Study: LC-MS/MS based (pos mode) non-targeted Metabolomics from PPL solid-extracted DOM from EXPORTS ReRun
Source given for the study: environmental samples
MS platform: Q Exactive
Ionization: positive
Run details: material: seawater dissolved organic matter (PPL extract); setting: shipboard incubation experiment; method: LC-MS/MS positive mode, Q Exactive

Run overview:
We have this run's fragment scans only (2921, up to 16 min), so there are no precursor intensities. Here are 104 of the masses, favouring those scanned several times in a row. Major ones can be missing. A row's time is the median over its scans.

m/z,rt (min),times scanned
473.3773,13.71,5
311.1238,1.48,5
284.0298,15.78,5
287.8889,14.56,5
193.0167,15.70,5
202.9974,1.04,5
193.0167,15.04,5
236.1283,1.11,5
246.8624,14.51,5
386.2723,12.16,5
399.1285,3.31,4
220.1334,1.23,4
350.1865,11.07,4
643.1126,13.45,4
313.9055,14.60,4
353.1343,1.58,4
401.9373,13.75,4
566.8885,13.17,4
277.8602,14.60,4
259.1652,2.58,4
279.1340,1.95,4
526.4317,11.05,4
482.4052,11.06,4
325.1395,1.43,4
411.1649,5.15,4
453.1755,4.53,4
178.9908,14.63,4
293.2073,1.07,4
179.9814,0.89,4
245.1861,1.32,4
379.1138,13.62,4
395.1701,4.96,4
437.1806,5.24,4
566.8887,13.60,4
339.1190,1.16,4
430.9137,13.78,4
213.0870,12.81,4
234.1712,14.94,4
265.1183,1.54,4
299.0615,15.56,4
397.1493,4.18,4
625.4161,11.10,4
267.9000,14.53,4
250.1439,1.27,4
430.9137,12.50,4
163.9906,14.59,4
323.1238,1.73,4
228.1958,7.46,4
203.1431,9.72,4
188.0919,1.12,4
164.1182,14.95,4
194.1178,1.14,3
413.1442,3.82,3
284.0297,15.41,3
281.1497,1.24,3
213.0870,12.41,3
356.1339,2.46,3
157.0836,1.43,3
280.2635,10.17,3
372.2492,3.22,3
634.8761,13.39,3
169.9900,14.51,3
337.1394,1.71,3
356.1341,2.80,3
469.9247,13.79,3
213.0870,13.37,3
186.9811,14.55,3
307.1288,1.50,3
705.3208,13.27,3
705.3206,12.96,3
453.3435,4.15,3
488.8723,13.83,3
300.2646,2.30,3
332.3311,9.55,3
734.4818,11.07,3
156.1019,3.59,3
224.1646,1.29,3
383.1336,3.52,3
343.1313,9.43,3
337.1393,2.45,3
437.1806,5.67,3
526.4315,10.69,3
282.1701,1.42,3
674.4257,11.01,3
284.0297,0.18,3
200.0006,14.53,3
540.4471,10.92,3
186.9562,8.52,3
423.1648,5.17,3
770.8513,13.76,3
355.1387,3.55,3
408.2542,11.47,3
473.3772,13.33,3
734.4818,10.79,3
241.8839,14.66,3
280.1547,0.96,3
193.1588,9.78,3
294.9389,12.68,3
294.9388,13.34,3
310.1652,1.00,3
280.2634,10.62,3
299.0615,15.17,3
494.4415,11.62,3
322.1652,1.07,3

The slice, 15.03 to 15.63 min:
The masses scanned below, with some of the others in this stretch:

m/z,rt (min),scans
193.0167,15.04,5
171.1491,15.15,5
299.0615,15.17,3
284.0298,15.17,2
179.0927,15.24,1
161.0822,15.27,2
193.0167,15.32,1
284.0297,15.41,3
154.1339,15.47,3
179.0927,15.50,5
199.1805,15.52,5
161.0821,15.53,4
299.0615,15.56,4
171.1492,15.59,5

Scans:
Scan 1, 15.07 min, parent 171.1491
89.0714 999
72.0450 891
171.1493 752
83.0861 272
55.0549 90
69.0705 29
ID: C9H19N2O+; most likely C9H18N2O as [M+H]+. No structure assigned. (p = 0.90).
Peak formulas, by exact mass:
- 55.0549: C4H7+
- 72.0450: C3H6NO+
- 83.0861: C6H11+
- 89.0714: C3H9N2O+
- 171.1493: precursor
Chance of each structure for C9H18N2O [M+H]+:
- 3-Cyclohexyl-1,1-dimethylurea, CN(C)C(=O)NC1CCCCC1 19%
- other 81%

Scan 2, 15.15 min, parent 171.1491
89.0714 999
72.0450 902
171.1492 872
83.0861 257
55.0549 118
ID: C9H19N2O+; most likely C9H18N2O as [M+H]+. No structure assigned. (p = 0.91).
Peak formulas, by exact mass:
- 55.0549: C4H7+
- 72.0450: C3H6NO+
- 83.0861: C6H11+
- 89.0714: C3H9N2O+
- 171.1492: precursor
Chance of each structure for C9H18N2O [M+H]+:
- 3-Cyclohexyl-1,1-dimethylurea, CN(C)C(=O)NC1CCCCC1 19%
- other 81%

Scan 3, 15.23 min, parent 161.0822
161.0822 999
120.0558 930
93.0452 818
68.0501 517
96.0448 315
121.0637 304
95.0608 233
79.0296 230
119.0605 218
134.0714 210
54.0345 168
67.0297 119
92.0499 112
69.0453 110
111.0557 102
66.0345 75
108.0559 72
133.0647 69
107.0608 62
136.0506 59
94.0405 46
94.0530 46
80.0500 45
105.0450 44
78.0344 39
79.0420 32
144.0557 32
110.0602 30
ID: Ion formula C8H9N4+; adduct and structure open. (p = 1.00).
Peak formulas, by exact mass:
- 54.0345: C3H4N+
- 66.0345: C4H4N+
- 67.0297: C3H3N2+
- 68.0501: C4H6N+
- 69.0453: C3H5N2+
- 78.0344: C5H4N+
- 79.0296: C4H3N2+
- 80.0500: C5H6N+
- 92.0499: C6H6N+
- 93.0452: C5H5N2+
- 94.0405: C4H4N3+
- 95.0608: C5H7N2+
- 105.0450: C6H5N2+
- 107.0608: C6H7N2+
- 108.0559: C5H6N3+
- 119.0605: C7H7N2+
- 120.0558: C6H6N3+
- 121.0637: C6H7N3+•
- 134.0714: C7H8N3+
- 161.0822: precursor

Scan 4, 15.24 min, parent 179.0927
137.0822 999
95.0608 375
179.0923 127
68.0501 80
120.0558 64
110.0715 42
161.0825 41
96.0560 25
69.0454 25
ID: Ion formula C8H11N4O+; adduct and structure open. (p = 1.00).
Peak formulas, by exact mass:
- 68.0501: C4H6N+
- 95.0608: C5H7N2+
- 110.0715: C5H8N3+
- 120.0558: C6H6N3+
- 137.0822: C6H9N4+
- 161.0825: C8H9N4+
- 179.0923: precursor

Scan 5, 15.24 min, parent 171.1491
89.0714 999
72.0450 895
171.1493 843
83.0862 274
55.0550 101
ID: C9H19N2O+; most likely C9H18N2O as [M+H]+. No structure assigned. (p = 0.91).
Peak formulas, by exact mass:
- 55.0550: C4H7+
- 72.0450: C3H6NO+
- 83.0862: C6H11+
- 89.0714: C3H9N2O+
- 171.1493: precursor
Chance of each structure for C9H18N2O [M+H]+:
- 3-Cyclohexyl-1,1-dimethylurea, CN(C)C(=O)NC1CCCCC1 19%
- other 81%

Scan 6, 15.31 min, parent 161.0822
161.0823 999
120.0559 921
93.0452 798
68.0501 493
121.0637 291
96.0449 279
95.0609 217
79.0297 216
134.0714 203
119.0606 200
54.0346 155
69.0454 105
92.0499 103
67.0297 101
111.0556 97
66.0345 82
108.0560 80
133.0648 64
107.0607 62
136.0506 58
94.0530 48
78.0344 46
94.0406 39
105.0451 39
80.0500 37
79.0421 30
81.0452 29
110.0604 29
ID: Ion formula C8H9N4+; adduct and structure open. (p = 1.00).
Peak formulas, by exact mass:
- 54.0346: C3H4N+
- 66.0345: C4H4N+
- 67.0297: C3H3N2+
- 68.0501: C4H6N+
- 69.0454: C3H5N2+
- 78.0344: C5H4N+
- 79.0297: C4H3N2+
- 80.0500: C5H6N+
- 92.0499: C6H6N+
- 93.0452: C5H5N2+
- 94.0406: C4H4N3+
- 95.0609: C5H7N2+
- 105.0451: C6H5N2+
- 107.0607: C6H7N2+
- 108.0560: C5H6N3+
- 119.0606: C7H7N2+
- 120.0559: C6H6N3+
- 121.0637: C6H7N3+•
- 134.0714: C7H8N3+
- 161.0823: precursor

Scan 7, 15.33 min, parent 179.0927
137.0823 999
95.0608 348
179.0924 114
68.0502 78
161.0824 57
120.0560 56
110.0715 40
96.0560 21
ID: Ion formula C8H11N4O+; adduct and structure open. (p = 1.00).
Peak formulas, by exact mass:
- 68.0502: C4H6N+
- 95.0608: C5H7N2+
- 120.0560: C6H6N3+
- 137.0823: C6H9N4+
- 161.0824: C8H9N4+
- 179.0924: precursor

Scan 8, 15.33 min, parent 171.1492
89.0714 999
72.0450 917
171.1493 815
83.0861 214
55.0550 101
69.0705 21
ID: C9H19N2O+; most likely C9H18N2O as [M+H]+. No structure assigned. (p = 0.91).
Peak formulas, by exact mass:
- 55.0550: C4H7+
- 72.0450: C3H6NO+
- 83.0861: C6H11+
- 89.0714: C3H9N2O+
- 171.1493: precursor
Chance of each structure for C9H18N2O [M+H]+:
- 3-Cyclohexyl-1,1-dimethylurea, CN(C)C(=O)NC1CCCCC1 19%
- other 81%

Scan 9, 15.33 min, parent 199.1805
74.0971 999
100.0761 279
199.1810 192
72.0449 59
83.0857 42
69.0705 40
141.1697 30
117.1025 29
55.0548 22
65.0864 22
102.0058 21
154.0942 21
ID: C11H23N2O+; most likely C11H22N2O as [M+H]+. No structure assigned. (p = 0.96). Likely class: Organic carbonic acids and derivatives.
Peak formulas, by exact mass:
- 69.0705: C5H9+
- 72.0449: C3H6NO+
- 74.0971: C4H12N+
- 83.0857: C6H11+
- 100.0761: C5H10NO+
- 199.1810: precursor
Chance of each structure for C11H22N2O [M+H]+:
- 3-cyclohexyl-1,1-diethylurea, CCN(CC)C(=O)NC1CCCCC1 20%
- other 80%

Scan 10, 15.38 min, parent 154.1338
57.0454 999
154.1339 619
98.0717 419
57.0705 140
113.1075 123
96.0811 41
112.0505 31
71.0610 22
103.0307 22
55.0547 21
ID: C8H16N3+; most likely C8H15N3 as [M+H]+. No structure assigned. (p = 0.90).
Peak formulas, by exact mass:
- 57.0454: C2H5N2+
- 57.0705: C4H9+
- 96.0811: C6H10N+
- 98.0717: C4H8N3+
- 113.1075: C6H13N2+
- 154.1339: precursor

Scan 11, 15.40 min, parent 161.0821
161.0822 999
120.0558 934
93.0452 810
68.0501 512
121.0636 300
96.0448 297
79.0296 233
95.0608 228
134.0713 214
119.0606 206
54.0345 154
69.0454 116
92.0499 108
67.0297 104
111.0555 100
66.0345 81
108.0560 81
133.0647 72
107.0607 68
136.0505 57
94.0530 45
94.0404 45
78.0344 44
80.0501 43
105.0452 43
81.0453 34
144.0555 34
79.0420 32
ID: Ion formula C8H9N4+; adduct and structure open. (p = 1.00).
Peak formulas, by exact mass:
- 54.0345: C3H4N+
- 66.0345: C4H4N+
- 67.0297: C3H3N2+
- 68.0501: C4H6N+
- 69.0454: C3H5N2+
- 78.0344: C5H4N+
- 79.0296: C4H3N2+
- 80.0501: C5H6N+
- 92.0499: C6H6N+
- 93.0452: C5H5N2+
- 94.0404: C4H4N3+
- 95.0608: C5H7N2+
- 105.0452: C6H5N2+
- 107.0607: C6H7N2+
- 108.0560: C5H6N3+
- 119.0606: C7H7N2+
- 120.0558: C6H6N3+
- 121.0636: C6H7N3+•
- 134.0713: C7H8N3+
- 161.0822: precursor

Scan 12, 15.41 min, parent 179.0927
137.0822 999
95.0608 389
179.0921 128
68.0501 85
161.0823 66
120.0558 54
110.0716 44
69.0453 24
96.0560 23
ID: Ion formula C8H11N4O+; adduct and structure open. (p = 1.00).
Peak formulas, by exact mass:
- 68.0501: C4H6N+
- 95.0608: C5H7N2+
- 110.0716: C5H8N3+
- 120.0558: C6H6N3+
- 137.0822: C6H9N4+
- 161.0823: C8H9N4+
- 179.0921: precursor

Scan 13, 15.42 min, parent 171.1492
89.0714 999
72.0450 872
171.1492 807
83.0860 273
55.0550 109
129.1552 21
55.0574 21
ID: C9H19N2O+; most likely C9H18N2O as [M+H]+. No structure assigned. (p = 0.90).
Peak formulas, by exact mass:
- 55.0550: C4H7+
- 72.0450: C3H6NO+
- 83.0860: C6H11+
- 89.0714: C3H9N2O+
- 171.1492: precursor
Chance of each structure for C9H18N2O [M+H]+:
- 3-Cyclohexyl-1,1-dimethylurea, CN(C)C(=O)NC1CCCCC1 19%
- other 81%

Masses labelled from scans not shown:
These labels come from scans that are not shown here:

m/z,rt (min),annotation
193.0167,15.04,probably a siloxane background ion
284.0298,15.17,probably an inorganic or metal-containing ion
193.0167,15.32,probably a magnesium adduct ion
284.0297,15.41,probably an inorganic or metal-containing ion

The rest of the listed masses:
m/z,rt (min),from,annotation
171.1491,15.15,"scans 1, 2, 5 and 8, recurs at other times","probably C9H18N2O [M+H]+ (perhaps background, or a peak's tail)"
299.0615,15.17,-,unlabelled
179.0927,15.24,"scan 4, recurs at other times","C8H11N4O+ (perhaps background, or a peak's tail)"
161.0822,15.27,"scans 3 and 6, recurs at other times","C8H9N4+ (perhaps background, or a peak's tail)"
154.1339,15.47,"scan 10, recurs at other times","probably C8H15N3 [M+H]+ (perhaps background, or a peak's tail)"
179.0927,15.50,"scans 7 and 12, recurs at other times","C8H11N4O+ (perhaps background, or a peak's tail)"
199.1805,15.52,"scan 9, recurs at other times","probably C11H22N2O [M+H]+ (perhaps background, or a peak's tail)"
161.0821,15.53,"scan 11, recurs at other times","C8H9N4+ (perhaps background, or a peak's tail)"
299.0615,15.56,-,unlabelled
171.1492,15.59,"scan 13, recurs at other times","probably C9H18N2O [M+H]+ (perhaps background, or a peak's tail)"